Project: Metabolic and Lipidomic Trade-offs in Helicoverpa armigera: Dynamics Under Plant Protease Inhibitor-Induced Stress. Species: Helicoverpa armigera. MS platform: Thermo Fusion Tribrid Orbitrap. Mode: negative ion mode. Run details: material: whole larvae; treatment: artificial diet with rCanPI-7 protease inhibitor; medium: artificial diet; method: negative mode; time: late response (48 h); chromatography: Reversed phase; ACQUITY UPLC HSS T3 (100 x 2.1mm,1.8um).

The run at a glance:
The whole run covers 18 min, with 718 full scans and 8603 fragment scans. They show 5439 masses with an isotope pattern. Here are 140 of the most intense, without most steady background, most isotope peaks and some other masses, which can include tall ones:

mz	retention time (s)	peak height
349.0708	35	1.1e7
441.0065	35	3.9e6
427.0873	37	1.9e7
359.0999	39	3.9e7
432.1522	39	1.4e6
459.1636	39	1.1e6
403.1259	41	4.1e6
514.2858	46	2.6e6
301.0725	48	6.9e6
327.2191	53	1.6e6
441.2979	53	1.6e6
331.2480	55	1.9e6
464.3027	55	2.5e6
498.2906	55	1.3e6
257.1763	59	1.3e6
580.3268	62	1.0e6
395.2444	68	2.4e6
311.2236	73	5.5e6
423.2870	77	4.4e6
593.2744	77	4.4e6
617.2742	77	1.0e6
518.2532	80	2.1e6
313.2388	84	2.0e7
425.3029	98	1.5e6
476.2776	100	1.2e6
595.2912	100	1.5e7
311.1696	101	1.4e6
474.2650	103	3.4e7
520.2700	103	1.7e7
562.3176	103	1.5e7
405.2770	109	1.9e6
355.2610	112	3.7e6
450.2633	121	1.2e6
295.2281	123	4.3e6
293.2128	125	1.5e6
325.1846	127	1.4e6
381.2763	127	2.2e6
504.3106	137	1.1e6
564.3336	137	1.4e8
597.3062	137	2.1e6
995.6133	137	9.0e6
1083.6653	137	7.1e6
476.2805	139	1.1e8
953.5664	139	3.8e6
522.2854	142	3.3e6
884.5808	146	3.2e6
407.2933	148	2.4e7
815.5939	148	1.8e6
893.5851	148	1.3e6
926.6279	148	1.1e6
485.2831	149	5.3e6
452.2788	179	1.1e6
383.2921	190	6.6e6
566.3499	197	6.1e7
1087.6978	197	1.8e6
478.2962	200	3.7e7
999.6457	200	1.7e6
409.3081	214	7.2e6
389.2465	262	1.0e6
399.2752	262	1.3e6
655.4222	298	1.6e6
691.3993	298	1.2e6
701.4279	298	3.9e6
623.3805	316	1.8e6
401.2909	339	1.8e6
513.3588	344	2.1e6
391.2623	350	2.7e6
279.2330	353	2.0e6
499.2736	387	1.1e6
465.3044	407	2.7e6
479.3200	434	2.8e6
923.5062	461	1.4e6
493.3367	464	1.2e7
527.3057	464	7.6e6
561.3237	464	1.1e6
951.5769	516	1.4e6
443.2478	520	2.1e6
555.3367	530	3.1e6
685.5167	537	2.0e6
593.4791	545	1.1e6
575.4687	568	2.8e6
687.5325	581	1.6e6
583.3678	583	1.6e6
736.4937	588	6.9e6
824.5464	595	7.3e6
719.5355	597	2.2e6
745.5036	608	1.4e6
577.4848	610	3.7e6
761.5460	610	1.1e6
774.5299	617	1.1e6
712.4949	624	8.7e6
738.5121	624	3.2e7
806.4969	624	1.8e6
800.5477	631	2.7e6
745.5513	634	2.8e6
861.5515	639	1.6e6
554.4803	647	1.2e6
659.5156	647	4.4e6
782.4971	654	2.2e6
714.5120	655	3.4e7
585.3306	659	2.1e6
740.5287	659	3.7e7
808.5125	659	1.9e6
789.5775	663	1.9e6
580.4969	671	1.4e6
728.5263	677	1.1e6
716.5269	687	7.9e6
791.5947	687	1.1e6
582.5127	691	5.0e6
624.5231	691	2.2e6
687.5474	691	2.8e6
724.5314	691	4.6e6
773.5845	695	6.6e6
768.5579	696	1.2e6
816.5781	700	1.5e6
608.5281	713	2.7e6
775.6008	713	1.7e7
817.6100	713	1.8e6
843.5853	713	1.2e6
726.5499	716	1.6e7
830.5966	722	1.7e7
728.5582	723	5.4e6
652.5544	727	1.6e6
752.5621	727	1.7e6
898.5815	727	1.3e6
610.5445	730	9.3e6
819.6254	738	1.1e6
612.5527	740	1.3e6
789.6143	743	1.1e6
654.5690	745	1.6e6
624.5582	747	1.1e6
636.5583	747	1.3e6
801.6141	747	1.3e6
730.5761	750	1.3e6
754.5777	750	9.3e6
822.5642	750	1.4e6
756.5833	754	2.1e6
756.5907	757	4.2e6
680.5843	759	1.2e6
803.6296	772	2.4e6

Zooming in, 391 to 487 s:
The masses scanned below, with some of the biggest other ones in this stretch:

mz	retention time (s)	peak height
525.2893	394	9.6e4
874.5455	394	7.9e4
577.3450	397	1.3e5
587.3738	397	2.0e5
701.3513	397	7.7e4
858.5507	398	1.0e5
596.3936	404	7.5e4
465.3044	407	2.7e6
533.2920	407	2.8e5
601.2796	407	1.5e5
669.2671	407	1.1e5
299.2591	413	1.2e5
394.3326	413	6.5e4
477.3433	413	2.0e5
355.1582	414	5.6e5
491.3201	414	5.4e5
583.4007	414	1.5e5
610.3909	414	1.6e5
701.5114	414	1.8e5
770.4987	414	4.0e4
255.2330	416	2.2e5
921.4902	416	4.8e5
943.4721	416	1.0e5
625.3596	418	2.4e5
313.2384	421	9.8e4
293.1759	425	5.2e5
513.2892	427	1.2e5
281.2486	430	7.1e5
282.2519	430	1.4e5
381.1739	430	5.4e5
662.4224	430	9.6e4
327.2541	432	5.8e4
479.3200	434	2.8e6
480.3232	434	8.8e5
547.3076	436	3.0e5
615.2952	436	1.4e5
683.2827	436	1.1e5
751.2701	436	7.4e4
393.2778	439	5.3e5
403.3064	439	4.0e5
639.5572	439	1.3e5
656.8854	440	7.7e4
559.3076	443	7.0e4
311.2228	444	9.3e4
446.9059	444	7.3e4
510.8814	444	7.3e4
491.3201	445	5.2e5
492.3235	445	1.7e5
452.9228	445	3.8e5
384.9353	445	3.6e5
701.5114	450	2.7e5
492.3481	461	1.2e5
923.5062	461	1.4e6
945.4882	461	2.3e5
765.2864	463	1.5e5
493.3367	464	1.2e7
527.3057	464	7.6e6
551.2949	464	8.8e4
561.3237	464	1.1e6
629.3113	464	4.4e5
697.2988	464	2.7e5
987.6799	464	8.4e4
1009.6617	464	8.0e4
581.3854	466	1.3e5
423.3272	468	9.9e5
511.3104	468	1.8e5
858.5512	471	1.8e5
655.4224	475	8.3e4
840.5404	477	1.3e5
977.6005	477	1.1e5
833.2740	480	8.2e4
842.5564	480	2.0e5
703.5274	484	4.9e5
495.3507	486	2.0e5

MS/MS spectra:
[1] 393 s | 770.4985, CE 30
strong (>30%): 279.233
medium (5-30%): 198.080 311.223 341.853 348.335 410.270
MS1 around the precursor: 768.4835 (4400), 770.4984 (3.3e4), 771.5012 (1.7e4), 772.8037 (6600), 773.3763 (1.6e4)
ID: Likely formula C41H74NO10P ([M-H]-, ion C41H73NO10P-). Confidence 0.74. Class: Glycerophospholipids.
Peak formulas, by exact mass:
  m/z 279.233 C18H31O2-
  m/z 311.223 C18H31O4-

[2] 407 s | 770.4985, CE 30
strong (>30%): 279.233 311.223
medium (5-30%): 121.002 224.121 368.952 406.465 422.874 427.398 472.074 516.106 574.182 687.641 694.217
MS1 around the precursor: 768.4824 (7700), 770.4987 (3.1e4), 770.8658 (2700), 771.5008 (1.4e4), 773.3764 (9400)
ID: Likely formula C41H74NO10P ([M-H]-, ion C41H73NO10P-). Confidence 0.76. Class: Glycerophospholipids.
Peak formulas, by exact mass:
  m/z 279.233 C18H31O2-
  m/z 311.223 C18H31O4-

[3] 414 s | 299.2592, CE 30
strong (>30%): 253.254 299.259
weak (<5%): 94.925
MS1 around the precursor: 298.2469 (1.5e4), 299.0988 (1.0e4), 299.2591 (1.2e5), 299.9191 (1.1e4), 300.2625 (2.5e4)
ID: Ion formula C18H35O3-; adduct and structure open. Confidence 1.00. Class: Fatty Acyls.
Peak formulas, by exact mass:
  m/z 253.254 C17H33O- (CH2O2 lost)
  m/z 299.259 C18H35O3- precursor

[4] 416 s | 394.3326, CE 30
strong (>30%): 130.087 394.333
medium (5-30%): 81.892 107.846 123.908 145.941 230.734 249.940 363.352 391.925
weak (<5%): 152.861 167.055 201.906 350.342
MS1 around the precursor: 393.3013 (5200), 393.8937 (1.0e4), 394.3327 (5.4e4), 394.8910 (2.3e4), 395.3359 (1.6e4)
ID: Likely formula C24H45NO3 ([M-H]-, ion C24H44NO3-). Confidence 0.90. Class: Carboxylic acids and derivatives. A better scan would help confirm this.
Peak formulas, by exact mass:
  m/z 130.087 C6H12NO2-
  m/z 350.342 C23H44NO- (CO2 lost)
  m/z 394.333 C24H44NO3- precursor

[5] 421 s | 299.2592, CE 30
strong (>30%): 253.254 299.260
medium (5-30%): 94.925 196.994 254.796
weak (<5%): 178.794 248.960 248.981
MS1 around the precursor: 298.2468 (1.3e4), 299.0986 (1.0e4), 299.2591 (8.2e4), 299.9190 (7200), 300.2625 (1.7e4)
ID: Ion formula C18H35O3-; adduct and structure open. Confidence 1.00. Class: Fatty Acyls.
Peak formulas, by exact mass:
  m/z 253.254 C17H33O- (CH2O2 lost)
  m/z 299.260 C18H35O3- precursor

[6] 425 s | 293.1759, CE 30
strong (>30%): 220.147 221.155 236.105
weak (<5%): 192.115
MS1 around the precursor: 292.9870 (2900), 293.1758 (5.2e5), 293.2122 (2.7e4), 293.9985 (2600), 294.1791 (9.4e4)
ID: Ion formula C17H25O4-; adduct and structure open. Confidence 1.00.
Peak formulas, by exact mass:
  m/z 220.147 C14H20O2-•
  m/z 221.155 C14H21O2- (C3H4O2 lost)
  m/z 236.105 C13H16O4-•

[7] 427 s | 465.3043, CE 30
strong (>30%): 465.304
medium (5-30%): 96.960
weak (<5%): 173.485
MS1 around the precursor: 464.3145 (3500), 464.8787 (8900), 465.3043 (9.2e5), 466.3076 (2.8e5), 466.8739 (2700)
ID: Likely formula C27H46O4S ([M-H]-, ion C27H45O4S-). Confidence 0.84. Class: Steroids and steroid derivatives. A better scan would help confirm this.
Peak formulas, by exact mass:
  m/z 96.960 HO4S-
  m/z 465.304 C27H45O4S- precursor
Chance of each structure for C27H46O4S [M-H]-:
  cholesterol sulfate, CC(C)CCCC(C)C1CCC2C3CC=C4CC(OS(=O)(=O)O)CCC4(C)C3CCC12C (0.37)
  CC(C)CCCC(C)C1CCC2C3CC=C4C(OS(=O)(=O)O)CCCC4(C)C3CCC12C (0.14)
  CC(CCC(C)(C)C)C1CCC2C3CC=C4CC(OS(=O)(=O)O)CCC4(C)C3CCC12C (0.08)
  CC(C)CCCC(C)C1CCC2C3CC=C4CCCC(OS(=O)(=O)O)C4(C)C3CCC12C (0.07)
  CC(C)CCCC(C)C1CC2C3CC=C4CC(OS(=O)(=O)O)CCC4(C)C3CCC2(C)C1 (0.06)
  none of these (0.28)

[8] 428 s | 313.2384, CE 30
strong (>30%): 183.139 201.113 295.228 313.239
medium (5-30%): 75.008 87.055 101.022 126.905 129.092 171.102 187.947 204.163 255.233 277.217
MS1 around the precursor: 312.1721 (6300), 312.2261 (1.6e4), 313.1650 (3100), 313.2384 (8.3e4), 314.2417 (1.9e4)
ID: Ion formula C18H33O4-; adduct and structure open. Confidence 1.00. Class: Fatty Acyls.
Peak formulas, by exact mass:
  m/z 75.008 C2H3O3-
  m/z 129.092 C7H13O2-
  m/z 171.102 C9H15O3-
  m/z 183.139 C11H19O2-
  m/z 201.113 C10H17O4-
  m/z 255.233 C16H31O2- (C2H2O2 lost)
  m/z 277.217 C18H29O2- (2 H2O lost)
  m/z 295.228 C18H31O3- (H2O lost)
  m/z 313.239 C18H33O4- precursor

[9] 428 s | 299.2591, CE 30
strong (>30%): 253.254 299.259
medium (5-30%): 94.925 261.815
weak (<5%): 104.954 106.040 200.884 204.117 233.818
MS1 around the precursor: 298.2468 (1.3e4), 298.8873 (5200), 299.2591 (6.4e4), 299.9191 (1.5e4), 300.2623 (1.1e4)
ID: Ion formula C18H35O3-; adduct and structure open. Confidence 1.00. Class: Fatty Acyls.
Peak formulas, by exact mass:
  m/z 253.254 C17H33O- (CH2O2 lost)
  m/z 299.259 C18H35O3- precursor

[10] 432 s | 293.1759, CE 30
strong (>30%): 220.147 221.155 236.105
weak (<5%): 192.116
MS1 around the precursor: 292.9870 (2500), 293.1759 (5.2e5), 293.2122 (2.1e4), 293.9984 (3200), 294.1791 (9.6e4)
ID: Likely formula C17H26O4 ([M-H]-, ion C17H25O4-). Confidence 0.98.
Peak formulas, by exact mass:
  m/z 220.147 C14H20O2-•
  m/z 221.155 C14H21O2- (C3H4O2 lost)
  m/z 236.105 C13H16O4-•
Chance of each structure for C17H26O4 [M-H]-:
  CC(C)(C)C1=CC(O)(CCC(=O)O)C=C(C(C)(C)C)C1=O (0.36)
  CCOC(=O)C1=CC(O)(C(C)(C)C)C(=O)C(C(C)(C)C)=C1 (0.04)
  (3,5-ditert-butyl-4-hydroxyphenyl) 3-hydroxypropanoate, CC(C)(C)c1cc(OC(=O)CCO)cc(C(C)(C)C)c1O (0.04)
  none of these (0.56)

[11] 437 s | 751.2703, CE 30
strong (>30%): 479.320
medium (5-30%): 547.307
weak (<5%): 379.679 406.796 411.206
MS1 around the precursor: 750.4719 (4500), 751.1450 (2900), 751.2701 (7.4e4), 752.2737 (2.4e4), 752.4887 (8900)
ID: Ranked ion formulas (unconfirmed): C29H53O18P2- 0.48. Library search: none.

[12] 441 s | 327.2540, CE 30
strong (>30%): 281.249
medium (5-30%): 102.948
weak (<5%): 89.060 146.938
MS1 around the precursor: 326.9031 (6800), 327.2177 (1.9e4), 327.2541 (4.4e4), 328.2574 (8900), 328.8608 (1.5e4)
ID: Ion formula C19H35O4-; adduct and structure open. Confidence 0.99. Class: Fatty Acyls.
Peak formulas, by exact mass:
  m/z 281.249 C18H33O2- (CH2O2 lost)

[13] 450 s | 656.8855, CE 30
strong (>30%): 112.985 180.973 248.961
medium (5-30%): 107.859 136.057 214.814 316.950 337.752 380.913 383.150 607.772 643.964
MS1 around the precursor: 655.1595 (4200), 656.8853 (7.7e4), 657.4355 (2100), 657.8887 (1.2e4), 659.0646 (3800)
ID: Likely inorganic or metal-containing ion. Confidence 0.80.

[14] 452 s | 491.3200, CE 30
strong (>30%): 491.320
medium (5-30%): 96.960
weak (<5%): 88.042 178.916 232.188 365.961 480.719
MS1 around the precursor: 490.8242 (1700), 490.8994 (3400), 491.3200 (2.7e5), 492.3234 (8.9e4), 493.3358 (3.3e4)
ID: Likely CCC(C=CC(C)C1CCC2C3CC=C4CC(OS(=O)(=O)O)CCC4(C)C3CCC12C)C(C)C or a close isomer (C29H48O4S, [M-H]-). Confidence 0.74. Class: Steroids and steroid derivatives.
Peak formulas, by exact mass:
  m/z 96.960 HO4S-
  m/z 491.320 C29H47O4S- precursor
Chance of each structure for C29H48O4S [M-H]-:
  CCC(C=CC(C)C1CCC2C3CC=C4CC(OS(=O)(=O)O)CCC4(C)C3CCC12C)C(C)C (0.28)
  C=C(C)C(C)C(C)CC(C)C1CCC2C3CC=C4CC(OS(=O)(=O)O)CCC4(C)C3CCC12C (0.10)
  Hymenosulfate, CC(=CC(C)C1CCC2C3CC=C4CC(OS(=O)(=O)O)CCC4(C)C3CCC12C)C(C)C(C)C (0.08)
  CC(C)C(CCC(C)C1CCC2C3CC=C4C5CC5(C)CCC4(C)C3CCC12C)OS(=O)(=O)O (0.07)
  C=C(C)C(C)C=CC(C)C1CCC2(C)C3CCC4CC(OS(=O)(=O)O)CCC4(C)C3CCC12C (0.05)
  none of these (0.42)

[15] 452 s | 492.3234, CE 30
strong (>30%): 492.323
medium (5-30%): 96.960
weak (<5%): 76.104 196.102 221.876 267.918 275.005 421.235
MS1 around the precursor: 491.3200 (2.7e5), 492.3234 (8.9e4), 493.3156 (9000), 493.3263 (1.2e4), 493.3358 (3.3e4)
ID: Best ion formula, uncertain: C29H47O4S-. What was isolated is the M+1 isotope of that ion.

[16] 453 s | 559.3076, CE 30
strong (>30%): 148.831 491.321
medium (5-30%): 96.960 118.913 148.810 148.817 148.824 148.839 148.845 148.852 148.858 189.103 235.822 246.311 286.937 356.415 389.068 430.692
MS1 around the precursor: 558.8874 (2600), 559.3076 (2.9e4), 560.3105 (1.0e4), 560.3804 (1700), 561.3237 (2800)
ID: Comes out with scan 14, and the two masses fit one molecule, C29H48O4S, as [M-H]- there and [M-H+HCOONa]- here. [M-H+HCOONa]- of C29H48O4S; a weak lead is CCC(C=CC(C)C1CCC2C3CC=C4CC(OS(=O)(=O)O)CCC4(C)C3CCC12C)C(C)C or something close to it. This ion alone may not settle the call. Confidence 0.53.
Peak formulas, by exact mass:
  m/z 96.960 HO4S-

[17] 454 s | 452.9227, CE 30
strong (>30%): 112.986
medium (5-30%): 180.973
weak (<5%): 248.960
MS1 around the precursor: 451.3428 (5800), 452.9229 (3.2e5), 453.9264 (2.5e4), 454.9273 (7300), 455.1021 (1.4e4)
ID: Probably not a sample metabolite as such: salt cluster ion, C7H7O14Na6-. Confidence 0.96.

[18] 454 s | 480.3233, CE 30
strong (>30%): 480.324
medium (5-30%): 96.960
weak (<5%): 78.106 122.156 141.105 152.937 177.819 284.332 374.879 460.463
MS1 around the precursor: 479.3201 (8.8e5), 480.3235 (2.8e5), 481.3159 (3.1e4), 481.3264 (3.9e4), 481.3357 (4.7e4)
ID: [M-H]- of C28H48O4S; a weak lead is CC(C)C(C)CCC(C)C1CCC2C3CC=C4CC(OS(=O)(=O)O)CCC4(C)C3CCC12C or something close to it. What was isolated is the M+1 isotope of that ion. Confidence 0.66.

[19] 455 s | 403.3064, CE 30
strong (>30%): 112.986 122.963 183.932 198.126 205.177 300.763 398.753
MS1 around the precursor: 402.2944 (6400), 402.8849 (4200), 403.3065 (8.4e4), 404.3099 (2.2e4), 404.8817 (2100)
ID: Best ion formula, uncertain: C22H43O6-. A better scan would help confirm this. Much of the strong signal is not assigned to this ion.

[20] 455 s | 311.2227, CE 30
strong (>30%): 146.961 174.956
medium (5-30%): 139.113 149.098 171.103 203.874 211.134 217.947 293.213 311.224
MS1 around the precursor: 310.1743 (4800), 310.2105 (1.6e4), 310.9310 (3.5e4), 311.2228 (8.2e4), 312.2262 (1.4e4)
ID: Best ion formula, uncertain: C18H31O4-. Much of the strong signal is not assigned to this ion.

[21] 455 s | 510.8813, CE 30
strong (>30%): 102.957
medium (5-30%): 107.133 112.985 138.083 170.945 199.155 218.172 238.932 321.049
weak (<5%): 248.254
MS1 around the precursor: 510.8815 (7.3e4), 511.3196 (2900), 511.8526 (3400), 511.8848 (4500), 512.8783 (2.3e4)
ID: Likely inorganic or metal-containing ion. Confidence 0.80.

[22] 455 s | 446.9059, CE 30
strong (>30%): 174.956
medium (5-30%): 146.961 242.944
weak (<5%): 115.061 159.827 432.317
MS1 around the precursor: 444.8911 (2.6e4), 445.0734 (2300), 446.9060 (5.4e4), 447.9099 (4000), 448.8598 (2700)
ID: Likely inorganic or metal-containing ion. A better scan would help confirm this. Confidence 0.78.

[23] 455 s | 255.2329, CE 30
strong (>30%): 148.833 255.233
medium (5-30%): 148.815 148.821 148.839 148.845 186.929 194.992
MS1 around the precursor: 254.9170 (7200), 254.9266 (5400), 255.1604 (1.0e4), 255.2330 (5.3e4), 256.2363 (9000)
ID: Best ion formula, uncertain: C16H31O2-. A better scan would help confirm this. Much of the strong signal is not assigned to this ion.

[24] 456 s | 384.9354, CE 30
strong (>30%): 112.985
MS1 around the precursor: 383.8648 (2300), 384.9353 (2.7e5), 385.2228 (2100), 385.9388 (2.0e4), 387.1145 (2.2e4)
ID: Probably not a sample metabolite as such: salt cluster ion, C6O6F9Na2-. Confidence 0.96.

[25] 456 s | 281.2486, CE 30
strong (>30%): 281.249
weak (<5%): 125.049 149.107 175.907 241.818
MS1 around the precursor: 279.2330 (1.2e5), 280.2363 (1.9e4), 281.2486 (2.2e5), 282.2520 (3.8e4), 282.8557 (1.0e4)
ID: Best ion formula, uncertain: C18H33O2-.

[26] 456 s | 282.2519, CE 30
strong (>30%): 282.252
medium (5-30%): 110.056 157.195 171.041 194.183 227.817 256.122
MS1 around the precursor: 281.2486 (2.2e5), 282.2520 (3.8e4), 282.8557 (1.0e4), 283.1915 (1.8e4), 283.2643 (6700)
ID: Best ion formula, uncertain: C18H33O2-. What was isolated is the M+1 isotope of that ion.

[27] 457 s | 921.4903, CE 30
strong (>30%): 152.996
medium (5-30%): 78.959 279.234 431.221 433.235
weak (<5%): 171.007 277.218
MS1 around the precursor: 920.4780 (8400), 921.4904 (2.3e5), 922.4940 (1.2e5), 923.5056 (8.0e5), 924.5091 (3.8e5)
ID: [M-H]- of C45H80O15P2; a weak lead is CCC=CC=CC=CCCCCCCCCCC(=O)OCC(O)COP(=O)(O)OCC(O)COP(=O)(O)OCC(O)COC(=O)CCCCCCCCC=CC=CCCCCC or something close to it. Confidence 0.52. Class: Glycerophospholipids.
Peak formulas, by exact mass:
  m/z 78.959 O3P-
  m/z 152.996 C3H6O5P-
  m/z 171.007 C3H8O6P-
  m/z 277.218 C18H29O2-
  m/z 279.234 C18H31O2-
  m/z 433.235 C21H38O7P-
Chance of each structure for C45H80O15P2 [M-H]-:
  CCC=CC=CC=CCCCCCCCCCC(=O)OCC(O)COP(=O)(O)OCC(O)COP(=O)(O)OCC(O)COC(=O)CCCCCCCCC=CC=CCCCCC (0.42)
  none of these (0.58)

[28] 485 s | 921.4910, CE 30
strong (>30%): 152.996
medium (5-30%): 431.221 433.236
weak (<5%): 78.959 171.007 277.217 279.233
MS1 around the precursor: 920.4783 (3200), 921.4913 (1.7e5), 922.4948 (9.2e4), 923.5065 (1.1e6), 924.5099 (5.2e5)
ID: [M-H]- of C45H80O15P2; a weak lead is CCC=CC=CC=CCCCCCCCCCC(=O)OCC(O)COP(=O)(O)OCC(O)COP(=O)(O)OCC(O)COC(=O)CCCCCCCCC=CC=CCCCCC or something close to it. Confidence 0.52. Class: Glycerophospholipids.
Peak formulas, by exact mass:
  m/z 78.959 O3P-
  m/z 152.996 C3H6O5P-
  m/z 277.217 C18H29O2-
  m/z 279.233 C18H31O2-
Chance of each structure for C45H80O15P2 [M-H]-:
  CCC=CC=CC=CCCCCCCCCCC(=O)OCC(O)COP(=O)(O)OCC(O)COP(=O)(O)OCC(O)COC(=O)CCCCCCCCC=CC=CCCCCC (0.42)
  none of these (0.58)

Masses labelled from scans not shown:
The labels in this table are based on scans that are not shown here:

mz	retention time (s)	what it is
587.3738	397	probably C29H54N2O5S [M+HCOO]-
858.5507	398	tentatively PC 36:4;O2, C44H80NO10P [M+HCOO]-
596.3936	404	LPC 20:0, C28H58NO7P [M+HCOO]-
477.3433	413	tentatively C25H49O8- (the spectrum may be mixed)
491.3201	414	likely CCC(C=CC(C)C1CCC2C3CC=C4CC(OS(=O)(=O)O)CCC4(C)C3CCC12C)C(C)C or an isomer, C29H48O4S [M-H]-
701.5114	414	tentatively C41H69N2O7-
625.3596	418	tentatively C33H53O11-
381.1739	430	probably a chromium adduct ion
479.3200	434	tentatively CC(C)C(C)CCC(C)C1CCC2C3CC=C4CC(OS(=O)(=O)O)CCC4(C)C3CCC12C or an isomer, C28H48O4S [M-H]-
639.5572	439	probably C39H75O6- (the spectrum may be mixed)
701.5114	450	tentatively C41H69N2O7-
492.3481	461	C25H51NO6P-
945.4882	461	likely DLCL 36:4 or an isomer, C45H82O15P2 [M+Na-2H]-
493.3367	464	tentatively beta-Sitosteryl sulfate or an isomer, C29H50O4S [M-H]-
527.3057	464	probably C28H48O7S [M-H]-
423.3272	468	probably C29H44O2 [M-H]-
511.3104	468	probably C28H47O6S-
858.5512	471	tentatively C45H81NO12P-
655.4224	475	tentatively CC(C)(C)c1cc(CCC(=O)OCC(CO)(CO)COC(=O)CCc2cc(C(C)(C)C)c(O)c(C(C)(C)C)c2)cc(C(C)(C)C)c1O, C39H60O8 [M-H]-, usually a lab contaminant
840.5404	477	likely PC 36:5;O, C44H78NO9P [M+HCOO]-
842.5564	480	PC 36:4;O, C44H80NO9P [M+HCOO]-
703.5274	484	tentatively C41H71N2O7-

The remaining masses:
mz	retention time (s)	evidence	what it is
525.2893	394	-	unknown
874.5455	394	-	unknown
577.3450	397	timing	probably [M+Cl]- of the molecule that gives 587.3738 (C29H54N2O5S)
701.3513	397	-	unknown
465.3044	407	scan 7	probably C27H46O4S [M-H]-
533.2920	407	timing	probably [M-H+HCOONa]- of the molecule that gives 465.3044 (C27H46O4S)
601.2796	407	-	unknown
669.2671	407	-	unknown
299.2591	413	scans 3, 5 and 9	C18H35O3-
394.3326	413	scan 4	probably C24H45NO3 [M-H]-
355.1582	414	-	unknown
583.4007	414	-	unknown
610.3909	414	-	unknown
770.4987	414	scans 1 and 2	probably C41H74NO10P [M-H]-
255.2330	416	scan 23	tentatively C16H31O2- (the spectrum may be mixed)
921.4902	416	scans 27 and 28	tentatively CCC=CC=CC=CCCCCCCCCCC(=O)OCC(O)COP(=O)(O)OCC(O)COP(=O)(O)OCC(O)COC(=O)CCCCCCCCC=CC=CCCCCC or an isomer, C45H80O15P2 [M-H]-
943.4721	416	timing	probably [M+Na-2H]- of the molecule that gives 921.4902 (C45H80O15P2)
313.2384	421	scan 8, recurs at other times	C18H33O4- (perhaps background, or a peak's tail)
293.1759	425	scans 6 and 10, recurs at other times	probably C17H26O4 [M-H]- (perhaps background, or a peak's tail)
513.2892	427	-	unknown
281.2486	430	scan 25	tentatively C18H33O2-
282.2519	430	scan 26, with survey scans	probably an isotope peak of 281.2486
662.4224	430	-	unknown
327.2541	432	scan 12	C19H35O4-
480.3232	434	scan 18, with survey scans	probably an isotope peak of 479.3200
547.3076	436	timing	probably [M-H+HCOONa]- of the molecule that gives 479.3200 (C28H48O4S)
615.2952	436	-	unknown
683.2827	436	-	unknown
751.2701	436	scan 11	unknown
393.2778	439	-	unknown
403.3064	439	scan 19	tentatively C22H43O6- (the spectrum may be mixed)
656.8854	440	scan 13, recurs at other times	probably an inorganic or metal-containing ion (perhaps background, or a peak's tail)
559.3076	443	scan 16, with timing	probably [M-H+HCOONa]- of the molecule that gives 491.3201 (C29H48O4S)
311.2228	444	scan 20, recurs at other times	tentatively C18H31O4- (the spectrum may be mixed) (perhaps background, or a peak's tail)
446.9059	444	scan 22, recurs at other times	probably an inorganic or metal-containing ion (perhaps background, or a peak's tail)
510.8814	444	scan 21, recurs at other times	probably an inorganic or metal-containing ion (perhaps background, or a peak's tail)
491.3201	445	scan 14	likely CCC(C=CC(C)C1CCC2C3CC=C4CC(OS(=O)(=O)O)CCC4(C)C3CCC12C)C(C)C or an isomer, C29H48O4S [M-H]-
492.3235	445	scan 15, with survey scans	probably an isotope peak of 491.3201
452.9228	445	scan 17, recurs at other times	probably a salt cluster ion (perhaps background, or a peak's tail)
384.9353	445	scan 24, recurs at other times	probably a salt cluster ion (perhaps background, or a peak's tail)
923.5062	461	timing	probably [M-H]- of the molecule that gives 945.4882 (likely DLCL 36:4 or an isomer)
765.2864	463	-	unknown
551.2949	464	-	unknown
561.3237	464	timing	probably [M-H+HCOONa]- of the molecule that gives 493.3367 (tentatively beta-Sitosteryl sulfate or an isomer)
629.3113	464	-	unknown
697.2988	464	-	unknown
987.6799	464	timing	probably [2M-H]- of the molecule that gives 493.3367 (tentatively beta-Sitosteryl sulfate or an isomer)
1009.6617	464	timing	probably [2M+Na-2H]- of the molecule that gives 493.3367 (tentatively beta-Sitosteryl sulfate or an isomer)
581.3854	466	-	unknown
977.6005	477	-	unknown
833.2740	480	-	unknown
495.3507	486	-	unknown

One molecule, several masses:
- At 397 s, 2 masses probably come from one molecule, C29H54N2O5S: 587.3738 [M+HCOO]- and 577.3450 [M+Cl]-.
- At 407 s, 2 masses probably come from one molecule, C27H46O4S: 465.3044 [M-H]- and 533.2920 [M-H+HCOONa]-.
- At 416 s, 2 masses probably come from one molecule, tentatively CCC=CC=CC=CCCCCCCCCCC(=O)OCC(O)COP(=O)(O)OCC(O)COP(=O)(O)OCC(O)COC(=O)CCCCCCCCC=CC=CCCCCC or an isomer (C45H80O15P2): 921.4902 [M-H]- and 943.4721 [M+Na-2H]-.
- At 434 s, 2 masses probably come from one molecule, tentatively CC(C)C(C)CCC(C)C1CCC2C3CC=C4CC(OS(=O)(=O)O)CCC4(C)C3CCC12C or an isomer (C28H48O4S): 479.3200 [M-H]- and 547.3076 [M-H+HCOONa]-.
- At 445 s, 2 masses probably come from one molecule, likely CCC(C=CC(C)C1CCC2C3CC=C4CC(OS(=O)(=O)O)CCC4(C)C3CCC12C)C(C)C or an isomer (C29H48O4S): 491.3201 [M-H]- and 559.3076 [M-H+HCOONa]-.
- At 461 s, 2 masses probably come from one molecule, likely DLCL 36:4 or an isomer (C45H82O15P2): 945.4882 [M+Na-2H]- and 923.5062 [M-H]-.
- At 464 s, 4 masses probably come from one molecule, tentatively beta-Sitosteryl sulfate or an isomer (C29H50O4S): 493.3367 [M-H]-, 561.3237 [M-H+HCOONa]-, 987.6799 [2M-H]- and 1009.6617 [2M+Na-2H]-.